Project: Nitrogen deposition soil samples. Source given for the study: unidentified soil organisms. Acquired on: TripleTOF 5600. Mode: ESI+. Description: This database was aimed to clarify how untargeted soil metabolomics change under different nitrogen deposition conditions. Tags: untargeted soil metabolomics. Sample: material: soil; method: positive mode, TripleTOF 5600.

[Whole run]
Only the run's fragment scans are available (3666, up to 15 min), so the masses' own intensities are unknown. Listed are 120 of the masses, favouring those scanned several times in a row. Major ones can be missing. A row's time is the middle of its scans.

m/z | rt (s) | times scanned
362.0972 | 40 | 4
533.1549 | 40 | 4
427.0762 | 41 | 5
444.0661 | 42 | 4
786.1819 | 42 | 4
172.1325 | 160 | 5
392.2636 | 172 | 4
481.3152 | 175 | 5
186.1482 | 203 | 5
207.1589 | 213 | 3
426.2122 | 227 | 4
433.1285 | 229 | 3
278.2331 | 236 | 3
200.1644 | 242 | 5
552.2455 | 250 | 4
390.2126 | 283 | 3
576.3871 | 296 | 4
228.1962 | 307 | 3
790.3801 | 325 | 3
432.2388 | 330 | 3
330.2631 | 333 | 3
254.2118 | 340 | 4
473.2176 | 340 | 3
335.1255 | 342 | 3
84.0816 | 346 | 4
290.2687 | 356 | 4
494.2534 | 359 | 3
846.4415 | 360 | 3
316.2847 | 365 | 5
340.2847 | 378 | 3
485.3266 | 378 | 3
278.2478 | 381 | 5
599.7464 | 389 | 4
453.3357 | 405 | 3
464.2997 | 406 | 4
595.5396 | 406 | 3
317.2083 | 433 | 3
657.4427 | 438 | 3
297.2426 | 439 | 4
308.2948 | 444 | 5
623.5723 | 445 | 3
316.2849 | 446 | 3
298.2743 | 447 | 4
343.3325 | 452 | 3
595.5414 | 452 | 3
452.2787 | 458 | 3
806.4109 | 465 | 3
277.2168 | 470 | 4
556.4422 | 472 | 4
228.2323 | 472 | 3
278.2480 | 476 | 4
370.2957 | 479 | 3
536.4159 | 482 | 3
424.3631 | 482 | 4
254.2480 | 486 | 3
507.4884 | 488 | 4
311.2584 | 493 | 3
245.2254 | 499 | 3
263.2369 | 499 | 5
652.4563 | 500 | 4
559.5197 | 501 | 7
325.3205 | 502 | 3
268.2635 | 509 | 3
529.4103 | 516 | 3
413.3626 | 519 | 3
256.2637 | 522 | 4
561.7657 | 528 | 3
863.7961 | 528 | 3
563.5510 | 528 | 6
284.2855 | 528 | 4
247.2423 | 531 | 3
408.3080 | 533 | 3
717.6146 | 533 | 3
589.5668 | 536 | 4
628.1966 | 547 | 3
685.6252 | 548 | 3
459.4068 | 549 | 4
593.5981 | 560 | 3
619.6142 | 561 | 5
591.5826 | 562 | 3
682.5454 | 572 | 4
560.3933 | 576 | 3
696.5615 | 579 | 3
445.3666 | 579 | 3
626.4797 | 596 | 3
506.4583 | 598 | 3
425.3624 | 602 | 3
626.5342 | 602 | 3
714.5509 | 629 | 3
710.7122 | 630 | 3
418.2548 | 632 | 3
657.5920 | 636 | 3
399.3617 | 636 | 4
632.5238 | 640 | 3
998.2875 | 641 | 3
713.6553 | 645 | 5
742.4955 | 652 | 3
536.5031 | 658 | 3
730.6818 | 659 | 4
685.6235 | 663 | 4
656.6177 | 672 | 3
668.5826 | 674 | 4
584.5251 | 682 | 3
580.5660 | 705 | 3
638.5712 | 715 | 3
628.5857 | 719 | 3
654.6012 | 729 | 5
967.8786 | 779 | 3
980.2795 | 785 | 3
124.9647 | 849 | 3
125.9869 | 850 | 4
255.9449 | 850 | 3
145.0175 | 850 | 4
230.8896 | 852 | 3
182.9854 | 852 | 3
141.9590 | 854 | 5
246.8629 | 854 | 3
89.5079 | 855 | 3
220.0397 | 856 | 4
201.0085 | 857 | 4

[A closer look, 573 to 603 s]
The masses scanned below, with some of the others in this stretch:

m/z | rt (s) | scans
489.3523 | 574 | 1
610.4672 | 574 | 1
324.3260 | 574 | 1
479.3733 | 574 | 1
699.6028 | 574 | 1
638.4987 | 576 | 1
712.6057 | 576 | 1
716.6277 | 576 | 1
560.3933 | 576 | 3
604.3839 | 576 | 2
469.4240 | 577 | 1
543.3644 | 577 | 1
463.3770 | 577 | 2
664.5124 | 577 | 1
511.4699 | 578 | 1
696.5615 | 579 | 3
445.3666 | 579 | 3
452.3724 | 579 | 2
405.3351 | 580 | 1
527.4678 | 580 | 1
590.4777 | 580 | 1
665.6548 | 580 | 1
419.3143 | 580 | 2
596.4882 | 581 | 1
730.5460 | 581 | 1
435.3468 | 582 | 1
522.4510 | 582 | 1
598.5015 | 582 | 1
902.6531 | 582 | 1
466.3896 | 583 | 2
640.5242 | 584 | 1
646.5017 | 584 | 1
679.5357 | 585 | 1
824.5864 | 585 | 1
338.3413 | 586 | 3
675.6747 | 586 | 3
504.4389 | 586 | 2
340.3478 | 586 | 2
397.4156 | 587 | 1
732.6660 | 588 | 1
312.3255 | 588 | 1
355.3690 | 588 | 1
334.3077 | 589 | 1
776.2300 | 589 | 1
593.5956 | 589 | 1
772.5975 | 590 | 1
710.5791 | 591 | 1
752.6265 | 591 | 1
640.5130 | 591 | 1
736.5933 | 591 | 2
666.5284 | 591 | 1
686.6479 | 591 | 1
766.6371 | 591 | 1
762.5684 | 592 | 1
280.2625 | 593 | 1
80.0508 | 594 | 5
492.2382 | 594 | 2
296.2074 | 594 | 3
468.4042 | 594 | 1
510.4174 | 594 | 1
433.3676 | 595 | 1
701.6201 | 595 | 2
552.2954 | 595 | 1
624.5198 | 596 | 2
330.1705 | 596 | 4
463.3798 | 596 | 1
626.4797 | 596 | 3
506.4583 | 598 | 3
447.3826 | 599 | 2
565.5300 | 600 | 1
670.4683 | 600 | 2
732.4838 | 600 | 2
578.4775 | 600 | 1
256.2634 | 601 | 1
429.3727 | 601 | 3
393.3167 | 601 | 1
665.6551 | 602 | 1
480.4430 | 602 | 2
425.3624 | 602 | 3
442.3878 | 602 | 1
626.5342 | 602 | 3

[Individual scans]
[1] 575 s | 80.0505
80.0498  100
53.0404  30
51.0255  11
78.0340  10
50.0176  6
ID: Composition C5H6N+; not identified further.

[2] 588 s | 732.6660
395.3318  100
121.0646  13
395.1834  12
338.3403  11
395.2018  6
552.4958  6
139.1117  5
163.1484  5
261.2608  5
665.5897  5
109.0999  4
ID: Tentative composition C50H86NO2+.
Peak assignments:
- m/z 395.3318 C28H43O+
- m/z 338.3403 C22H44NO+
- m/z 163.1484 C12H19+
- m/z 139.1117 C9H15O+
- m/z 121.0646 C8H9O+
Candidates for C50H82O2 [M+NH4]+, with the chance of each:
- C=C(CCC(C)C1CCC2C3CC=C4CC(OC(=O)CCCCCCCCC=CCC=CCC=CCCCCC)CCC4(C)C3CCC12C)C(C)C (in silico): 0.07
- CCCCCCCC=CC=CC=CCCCCCCCC(=O)OC1CCC2(C)C(=CCC3C2CCC2(C)C(C(C)C=CC(CC)C(C)C)CCC32)C1: 0.03
- none of these: 0.90

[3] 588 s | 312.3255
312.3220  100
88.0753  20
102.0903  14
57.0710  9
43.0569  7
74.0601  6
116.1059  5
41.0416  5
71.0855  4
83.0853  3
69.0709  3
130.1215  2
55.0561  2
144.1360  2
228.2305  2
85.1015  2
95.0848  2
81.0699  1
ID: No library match. Ranked ion formulas (unconfirmed): C20H42NO+, score 0.94. If right, neutral C20H41NO, [M+H]+. If C20H42NO+: assigned ions: 228.2305 C14H30NO+, 130.1215 C7H16NO+, 116.1059 C6H14NO+, 102.0903 C5H12NO+, 95.0848 C7H11+, 88.0753 C4H10NO+, 85.1015 C6H13+, 83.0853 C6H11+, 81.0699 C6H9+, 74.0601 C3H8NO+, 71.0855 C5H11+, 69.0709 C5H9+, 57.0710 C4H9+.

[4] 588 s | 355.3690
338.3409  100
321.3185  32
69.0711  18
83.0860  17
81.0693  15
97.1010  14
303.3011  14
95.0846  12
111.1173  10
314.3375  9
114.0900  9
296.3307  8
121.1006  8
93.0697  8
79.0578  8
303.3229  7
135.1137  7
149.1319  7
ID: Tentative composition C22H47N2O+.
Peak assignments:
- m/z 338.3409 C22H44NO+ (NH3 lost)
- m/z 296.3307 C20H42N+ (C2H5NO lost)
- m/z 149.1319 C11H17+
- m/z 121.1006 C9H13+
- m/z 111.1173 C8H15+
- m/z 97.1010 C7H13+
- m/z 95.0846 C7H11+
- m/z 93.0697 C7H9+
- m/z 83.0860 C6H11+
- m/z 81.0693 C6H9+

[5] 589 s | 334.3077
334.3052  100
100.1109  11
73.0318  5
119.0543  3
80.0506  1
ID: Tentatively Icosanamide, CCCCCCCCCCCCCCCCCCCC(N)=O or a related isomer (C20H41NO, [M+Na]+). Class: Fatty Acyls. Another ion of the same compound would help confirm this.
Peak assignments:
- m/z 334.3052 C20H41NNaO+ precursor
- m/z 100.1109 C6H14N+

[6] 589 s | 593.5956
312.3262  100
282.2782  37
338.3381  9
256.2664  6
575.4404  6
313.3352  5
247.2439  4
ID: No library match. Ranked ion formulas (unconfirmed): C38H77N2O2+, score 0.55. If right, neutral C38H76N2O2, [M+H]+. If C38H77N2O2+: fragments: 312.3262 C20H42NO+, 282.2782 C18H36NO+, 247.2439 C18H31+.

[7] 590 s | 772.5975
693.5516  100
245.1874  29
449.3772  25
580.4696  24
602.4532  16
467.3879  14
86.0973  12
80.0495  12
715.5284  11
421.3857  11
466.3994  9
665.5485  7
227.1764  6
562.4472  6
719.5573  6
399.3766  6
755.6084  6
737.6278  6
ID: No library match. Formula: undetermined. By mass alone: 86.0973 C5H12N+, 80.0495 C5H6N+.

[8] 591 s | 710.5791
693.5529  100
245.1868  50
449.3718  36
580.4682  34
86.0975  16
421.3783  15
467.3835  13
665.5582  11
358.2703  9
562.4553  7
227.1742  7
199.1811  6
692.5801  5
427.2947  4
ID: Tentative composition C39H76N5O6+.
Peak assignments:
- m/z 693.5529 C39H73N4O6+ (NH3 lost)
- m/z 665.5582 C38H73N4O5+ (CH3NO lost)
- m/z 427.2947 C21H39N4O5+
- m/z 421.3783 C26H49N2O2+
- m/z 358.2703 C18H36N3O4+
- m/z 245.1868 C12H25N2O3+
- m/z 199.1811 C11H23N2O+
- m/z 86.0975 C5H12N+

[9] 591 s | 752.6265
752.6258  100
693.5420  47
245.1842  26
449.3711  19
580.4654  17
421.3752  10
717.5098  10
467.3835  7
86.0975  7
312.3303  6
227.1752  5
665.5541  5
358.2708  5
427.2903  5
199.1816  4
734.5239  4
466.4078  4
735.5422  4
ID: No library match. Formula: undetermined. By mass alone: 86.0975 C5H12N+. Possible markers: 86.0975 (leucine or isoleucine immonium).

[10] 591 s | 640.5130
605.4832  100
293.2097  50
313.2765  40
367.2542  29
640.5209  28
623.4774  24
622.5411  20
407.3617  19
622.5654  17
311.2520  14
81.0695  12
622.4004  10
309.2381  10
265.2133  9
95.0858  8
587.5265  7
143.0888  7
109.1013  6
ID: Tentative composition C37H70NO7+.

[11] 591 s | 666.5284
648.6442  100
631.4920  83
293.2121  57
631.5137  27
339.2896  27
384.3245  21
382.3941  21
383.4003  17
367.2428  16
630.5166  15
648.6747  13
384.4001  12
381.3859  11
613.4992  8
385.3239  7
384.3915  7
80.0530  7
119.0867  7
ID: Composition C39H72NO7+; not identified further.
Peak assignments:
- m/z 631.5137 C39H69NO5+•
- m/z 631.4920 C39H67O6+ (H2O + NH3 lost)
- m/z 613.4992 C36H69O7+ (C3H3N lost)
- m/z 339.2896 C21H39O3+
- m/z 293.2121 C18H29O3+
- m/z 119.0867 C9H11+

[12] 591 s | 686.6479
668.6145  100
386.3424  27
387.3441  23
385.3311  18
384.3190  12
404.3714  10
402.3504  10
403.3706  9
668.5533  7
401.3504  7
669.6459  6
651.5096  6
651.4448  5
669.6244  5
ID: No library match. Ranked ion formulas (unconfirmed): C45H84NO3+, score 0.30.

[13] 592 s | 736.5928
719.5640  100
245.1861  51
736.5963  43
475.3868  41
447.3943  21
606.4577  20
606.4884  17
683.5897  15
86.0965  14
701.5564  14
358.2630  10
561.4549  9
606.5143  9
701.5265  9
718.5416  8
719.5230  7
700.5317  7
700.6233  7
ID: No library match. Formula: undetermined. Mass differences fit NH3 to 719.5640, H2O + NH3 to 701.5564. By mass alone: 86.0965 C5H12N+.

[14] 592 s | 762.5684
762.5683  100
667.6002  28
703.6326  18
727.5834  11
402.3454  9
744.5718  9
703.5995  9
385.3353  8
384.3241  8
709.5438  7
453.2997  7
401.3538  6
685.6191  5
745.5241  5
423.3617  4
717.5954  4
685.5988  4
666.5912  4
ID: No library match. Formula: undetermined.

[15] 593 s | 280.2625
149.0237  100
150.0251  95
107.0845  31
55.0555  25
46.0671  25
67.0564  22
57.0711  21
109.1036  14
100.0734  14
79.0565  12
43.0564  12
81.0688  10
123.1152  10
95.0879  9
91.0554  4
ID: Tentative composition C18H34NO+. This scan alone may not settle the call. Some main peaks are unassigned, so the spectrum may be mixed.

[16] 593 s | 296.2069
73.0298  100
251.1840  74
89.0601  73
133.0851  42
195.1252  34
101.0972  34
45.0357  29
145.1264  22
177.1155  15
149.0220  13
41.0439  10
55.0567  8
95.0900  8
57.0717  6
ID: Composition C13H30NO6+; not identified further.
Peak assignments:
- m/z 251.1840 C12H27O5+ (CH3NO lost)
- m/z 195.1252 C11H17NO2+•
- m/z 177.1155 C11H15NO+•
- m/z 133.0851 C6H13O3+ (C7H17NO3 lost)
- m/z 101.0972 C6H13O+ (C7H17NO5 lost)
- m/z 89.0601 C4H9O2+

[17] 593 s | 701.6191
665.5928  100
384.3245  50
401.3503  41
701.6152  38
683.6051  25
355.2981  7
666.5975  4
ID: Tentatively CCCCCCC(O)CCCCCCCCCCC(=O)NCc1cccc(CNC(=O)CCCCCCCCCCC(O)CCCCCC)c1 or a related isomer (C44H80N2O4, [M+H]+).
Peak assignments:
- m/z 701.6152 C44H81N2O4+ precursor
- m/z 683.6051 C44H79N2O3+ (H2O lost)
- m/z 665.5928 C44H77N2O2+ (2 H2O lost)
- m/z 384.3245 C26H42NO+

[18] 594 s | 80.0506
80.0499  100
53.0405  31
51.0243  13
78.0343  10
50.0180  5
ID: Composition C5H6N+; not identified further.

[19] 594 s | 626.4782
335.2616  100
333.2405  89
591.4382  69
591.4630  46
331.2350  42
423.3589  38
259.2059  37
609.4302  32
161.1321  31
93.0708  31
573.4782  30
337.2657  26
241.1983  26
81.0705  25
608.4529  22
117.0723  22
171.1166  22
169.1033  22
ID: Tentative composition C39H64NO5+.
Peak assignments:
- m/z 591.4630 C39H61NO3+•
- m/z 591.4382 C39H59O4+ (H2O + NH3 lost)
- m/z 573.4782 C36H63NO4+•
- m/z 423.3589 C30H47O+
- m/z 335.2616 C24H33N+•
- m/z 333.2405 C21H33O3+
- m/z 259.2059 C18H27O+
- m/z 171.1166 C13H15+
- m/z 161.1321 C12H17+
- m/z 93.0708 C7H9+
- m/z 81.0705 C6H9+

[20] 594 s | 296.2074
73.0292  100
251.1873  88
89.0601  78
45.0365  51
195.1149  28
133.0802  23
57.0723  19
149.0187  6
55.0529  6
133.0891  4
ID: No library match. Formula: undetermined. Mass differences fit CH3NO to 251.1873. By mass alone: 89.0601 C4H9O2+, 73.0292 C3H5O2+. Possible markers: 89.0601 (polyethylene glycol unit).

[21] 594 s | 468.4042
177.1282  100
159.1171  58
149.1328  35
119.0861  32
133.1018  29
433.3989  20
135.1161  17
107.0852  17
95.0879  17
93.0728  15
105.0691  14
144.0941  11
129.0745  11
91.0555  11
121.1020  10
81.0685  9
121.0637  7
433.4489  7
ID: C28H54NO4+; most likely C28H50O4 as [M+NH4]+. No structure assigned.
Peak assignments:
- m/z 177.1282 C12H17O+
- m/z 159.1171 C12H15+
- m/z 149.1328 C11H17+
- m/z 144.0941 C11H12+•
- m/z 135.1161 C10H15+
- m/z 133.1018 C10H13+
- m/z 121.1020 C9H13+
- m/z 121.0637 C8H9O+
- m/z 119.0861 C9H11+
- m/z 107.0852 C8H11+
- m/z 105.0691 C8H9+

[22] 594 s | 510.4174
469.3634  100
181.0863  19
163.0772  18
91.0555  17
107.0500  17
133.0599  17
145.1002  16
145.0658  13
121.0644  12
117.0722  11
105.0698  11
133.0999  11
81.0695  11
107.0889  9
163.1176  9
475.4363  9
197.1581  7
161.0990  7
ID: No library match. Formula: undetermined. By mass alone: 107.0500 C7H7O+, 105.0698 C8H9+, 81.0695 C6H9+.

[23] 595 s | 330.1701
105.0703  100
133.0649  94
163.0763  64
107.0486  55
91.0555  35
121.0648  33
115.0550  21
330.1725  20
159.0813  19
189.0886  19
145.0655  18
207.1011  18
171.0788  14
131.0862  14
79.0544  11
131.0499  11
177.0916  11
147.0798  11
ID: Tentatively c1cc(OCC2CO2)ccc1Cc1ccc(OCC2CO2)cc1 or a related isomer (C19H20O4, [M+NH4]+).
Peak assignments:
- m/z 330.1725 C19H24NO4+ precursor
- m/z 207.1011 C12H15O3+ (C7H9NO lost)
- m/z 177.0916 C11H13O2+ (C8H11NO2 lost)
- m/z 163.0763 C10H11O2+ (C9H13NO2 lost)
- m/z 159.0813 C11H11O+ (C8H13NO3 lost)
- m/z 147.0798 C10H11O+ (C9H13NO3 lost)
- m/z 145.0655 C10H9O+ (C9H15NO3 lost)
- m/z 133.0649 C9H9O+ (C10H15NO3 lost)
- m/z 131.0862 C10H11+ (C9H13NO4 lost)
- m/z 131.0499 C9H7O+ (C10H17NO3 lost)
- m/z 121.0648 C8H9O+
- m/z 115.0550 C9H7+
- m/z 107.0486 C7H7O+
- m/z 105.0703 C8H9+
- m/z 79.0544 C6H7+
Candidates for C19H20O4 [M+NH4]+, with the chance of each:
- c1cc(OCC2CO2)ccc1Cc1ccc(OCC2CO2)cc1: 0.30
- c1ccc(OCC2CO2)c(Cc2ccccc2OCC2CO2)c1: 0.12
- c1ccc(OCC2CO2)c(Cc2ccc(OCC3CO3)cc2)c1: 0.07
- none of these: 0.51

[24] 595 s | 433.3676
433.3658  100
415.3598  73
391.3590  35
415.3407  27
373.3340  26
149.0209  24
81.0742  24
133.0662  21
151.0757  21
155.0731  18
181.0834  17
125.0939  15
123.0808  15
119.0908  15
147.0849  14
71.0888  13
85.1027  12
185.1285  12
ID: Tentative composition C28H49O3+.

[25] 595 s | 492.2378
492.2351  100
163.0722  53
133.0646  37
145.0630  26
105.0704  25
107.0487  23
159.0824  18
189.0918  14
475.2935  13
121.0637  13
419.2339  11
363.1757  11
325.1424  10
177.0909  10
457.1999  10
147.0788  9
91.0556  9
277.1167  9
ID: Composition C29H34NO6+; not identified further.
Peak assignments:
- m/z 492.2351 C29H34NO6+ precursor
- m/z 457.1999 C29H29O5+ (H2O + NH3 lost)
- m/z 363.1757 C27H23O+
- m/z 325.1424 C20H21O4+ (C9H13NO2 lost)
- m/z 189.0918 C12H13O2+
- m/z 177.0909 C11H13O2+
- m/z 133.0646 C9H9O+
- m/z 121.0637 C8H9O+
- m/z 107.0487 C7H7O+
- m/z 105.0704 C8H9+

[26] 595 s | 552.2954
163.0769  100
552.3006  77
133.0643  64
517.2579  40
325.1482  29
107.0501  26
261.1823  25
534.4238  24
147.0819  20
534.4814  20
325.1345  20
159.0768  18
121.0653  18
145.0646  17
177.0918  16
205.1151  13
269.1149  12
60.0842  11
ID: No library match. Formula: undetermined. Mass differences fit H2O + NH3 to 517.2579. By mass alone: 107.0501 C7H7O+.

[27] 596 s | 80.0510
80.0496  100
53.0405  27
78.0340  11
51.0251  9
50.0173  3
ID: Composition C5H6N+; not identified further.

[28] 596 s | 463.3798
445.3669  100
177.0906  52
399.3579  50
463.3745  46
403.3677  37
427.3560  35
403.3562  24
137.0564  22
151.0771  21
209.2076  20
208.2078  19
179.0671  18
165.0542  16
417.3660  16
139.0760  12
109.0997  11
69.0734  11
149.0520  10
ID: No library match. Formula: undetermined. Mass differences fit H2O to 445.3669, C2H4O2 to 403.3562.

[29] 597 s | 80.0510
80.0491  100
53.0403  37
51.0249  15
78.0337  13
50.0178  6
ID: Composition C5H6N+; not identified further.

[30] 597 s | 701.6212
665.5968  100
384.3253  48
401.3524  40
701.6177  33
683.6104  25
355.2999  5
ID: Tentatively CCCCCCC(O)CCCCCCCCCCC(=O)NCc1cccc(CNC(=O)CCCCCCCCCCC(O)CCCCCC)c1 or a related isomer (C44H80N2O4, [M+H]+).
Peak assignments:
- m/z 701.6177 C44H81N2O4+ precursor
- m/z 683.6104 C44H79N2O3+ (H2O lost)
- m/z 665.5968 C44H77N2O2+ (2 H2O lost)
- m/z 401.3524 C26H45N2O+
- m/z 384.3253 C26H42NO+
- m/z 355.2999 C25H39O+

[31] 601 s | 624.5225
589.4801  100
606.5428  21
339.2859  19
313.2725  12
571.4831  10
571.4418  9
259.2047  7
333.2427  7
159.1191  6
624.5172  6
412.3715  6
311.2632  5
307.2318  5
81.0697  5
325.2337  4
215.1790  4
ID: Tentative composition C37H70NO6+.
Peak assignments:
- m/z 624.5172 C37H70NO6+ precursor
- m/z 589.4801 C37H65O5+ (H2O + NH3 lost)
- m/z 333.2427 C21H33O3+
- m/z 313.2725 C19H37O3+
- m/z 259.2047 C18H27O+
- m/z 215.1790 C16H23+
- m/z 81.0697 C6H9+

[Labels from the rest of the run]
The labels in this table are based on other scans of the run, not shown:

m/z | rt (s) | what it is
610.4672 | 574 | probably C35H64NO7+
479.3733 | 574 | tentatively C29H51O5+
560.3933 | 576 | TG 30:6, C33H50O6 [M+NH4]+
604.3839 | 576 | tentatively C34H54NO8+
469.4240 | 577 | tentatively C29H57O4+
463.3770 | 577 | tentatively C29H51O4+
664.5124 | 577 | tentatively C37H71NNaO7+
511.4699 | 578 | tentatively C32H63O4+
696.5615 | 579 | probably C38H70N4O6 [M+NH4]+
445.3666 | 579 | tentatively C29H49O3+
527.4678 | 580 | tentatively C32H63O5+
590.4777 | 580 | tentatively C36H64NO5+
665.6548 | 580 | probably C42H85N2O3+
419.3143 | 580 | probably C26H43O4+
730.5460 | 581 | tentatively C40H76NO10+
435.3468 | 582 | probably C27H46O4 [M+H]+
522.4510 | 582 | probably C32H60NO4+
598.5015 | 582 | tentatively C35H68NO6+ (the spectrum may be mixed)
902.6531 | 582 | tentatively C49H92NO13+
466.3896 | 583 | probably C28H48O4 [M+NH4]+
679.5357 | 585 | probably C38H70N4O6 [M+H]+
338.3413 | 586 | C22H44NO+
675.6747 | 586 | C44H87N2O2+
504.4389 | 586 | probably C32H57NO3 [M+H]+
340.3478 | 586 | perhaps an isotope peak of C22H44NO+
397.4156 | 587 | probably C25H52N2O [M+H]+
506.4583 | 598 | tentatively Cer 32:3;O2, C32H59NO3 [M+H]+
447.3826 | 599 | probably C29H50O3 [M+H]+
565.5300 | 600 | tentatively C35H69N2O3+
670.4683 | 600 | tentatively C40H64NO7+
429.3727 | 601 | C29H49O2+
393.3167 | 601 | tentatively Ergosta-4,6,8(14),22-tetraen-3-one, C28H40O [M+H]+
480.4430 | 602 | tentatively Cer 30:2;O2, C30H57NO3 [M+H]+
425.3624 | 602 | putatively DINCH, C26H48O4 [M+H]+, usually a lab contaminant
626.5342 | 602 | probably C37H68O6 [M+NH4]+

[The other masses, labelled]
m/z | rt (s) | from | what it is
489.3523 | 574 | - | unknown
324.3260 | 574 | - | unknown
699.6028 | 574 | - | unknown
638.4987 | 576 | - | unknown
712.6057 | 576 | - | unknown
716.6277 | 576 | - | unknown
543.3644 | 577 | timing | probably [M+H]+ of the molecule that gives 560.3933 (TG 30:6)
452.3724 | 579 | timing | probably [M+NH4]+ of the molecule that gives 435.3468 (C27H46O4)
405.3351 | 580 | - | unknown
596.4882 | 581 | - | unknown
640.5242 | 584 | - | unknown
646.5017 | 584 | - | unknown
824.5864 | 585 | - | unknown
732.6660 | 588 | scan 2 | tentatively C50H86NO2+
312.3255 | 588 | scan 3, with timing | probably [M+H]+ of the molecule that gives 334.3077 (tentatively Icosanamide or an isomer)
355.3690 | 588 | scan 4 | tentatively C22H47N2O+
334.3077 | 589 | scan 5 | tentatively Icosanamide or an isomer, C20H41NO [M+Na]+
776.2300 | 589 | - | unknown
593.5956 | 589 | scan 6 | unknown
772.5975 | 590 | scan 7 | unknown
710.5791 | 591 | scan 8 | tentatively C39H76N5O6+
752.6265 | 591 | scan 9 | unknown
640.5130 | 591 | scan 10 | tentatively C37H70NO7+
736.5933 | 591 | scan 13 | unknown
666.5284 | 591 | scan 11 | C39H72NO7+
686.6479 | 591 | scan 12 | unknown
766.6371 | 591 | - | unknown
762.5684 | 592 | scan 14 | unknown
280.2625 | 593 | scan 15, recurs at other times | tentatively C18H34NO+ (the spectrum may be mixed) (perhaps background, or a peak's tail)
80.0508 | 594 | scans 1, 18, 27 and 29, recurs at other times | probably C5H6N+ (perhaps background, or a peak's tail)
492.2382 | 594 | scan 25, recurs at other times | C29H34NO6+ (perhaps background, or a peak's tail)
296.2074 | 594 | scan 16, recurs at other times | C13H30NO6+ (perhaps background, or a peak's tail)
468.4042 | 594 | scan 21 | probably C28H50O4 [M+NH4]+
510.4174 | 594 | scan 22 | unknown
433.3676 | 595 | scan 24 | tentatively C28H49O3+
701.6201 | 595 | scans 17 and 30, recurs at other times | tentatively CCCCCCC(O)CCCCCCCCCCC(=O)NCc1cccc(CNC(=O)CCCCCCCCCCC(O)CCCCCC)c1 or an isomer, C44H80N2O4 [M+H]+, usually a lab contaminant (perhaps background, or a peak's tail)
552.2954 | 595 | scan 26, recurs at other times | unknown (perhaps background, or a peak's tail)
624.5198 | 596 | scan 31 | tentatively C37H70NO6+
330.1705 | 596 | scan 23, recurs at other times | tentatively c1cc(OCC2CO2)ccc1Cc1ccc(OCC2CO2)cc1 or an isomer, C19H20O4 [M+NH4]+, usually a lab contaminant (perhaps background, or a peak's tail)
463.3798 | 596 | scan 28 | unknown
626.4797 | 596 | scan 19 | tentatively C39H64NO5+
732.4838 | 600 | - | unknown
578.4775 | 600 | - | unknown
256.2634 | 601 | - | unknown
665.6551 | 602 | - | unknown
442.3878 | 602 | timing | probably [M+NH4]+ of the molecule that gives 425.3624 (putatively DINCH), usually a lab contaminant

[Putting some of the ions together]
- At 576 s, 2 masses probably come from one molecule, TG 30:6 (C33H50O6): 560.3933 [M+NH4]+ and 543.3644 [M+H]+.
- At 582 s, 2 masses probably come from one molecule, C27H46O4: 435.3468 [M+H]+ and 452.3724 [M+NH4]+.
- At 589 s, 2 masses probably come from one molecule, tentatively Icosanamide or an isomer (C20H41NO): 334.3077 [M+Na]+ and 312.3255 [M+H]+.
- At 602 s, 2 masses probably come from one molecule, putatively DINCH (C26H48O4), usually a lab contaminant: 425.3624 [M+H]+ and 442.3878 [M+NH4]+.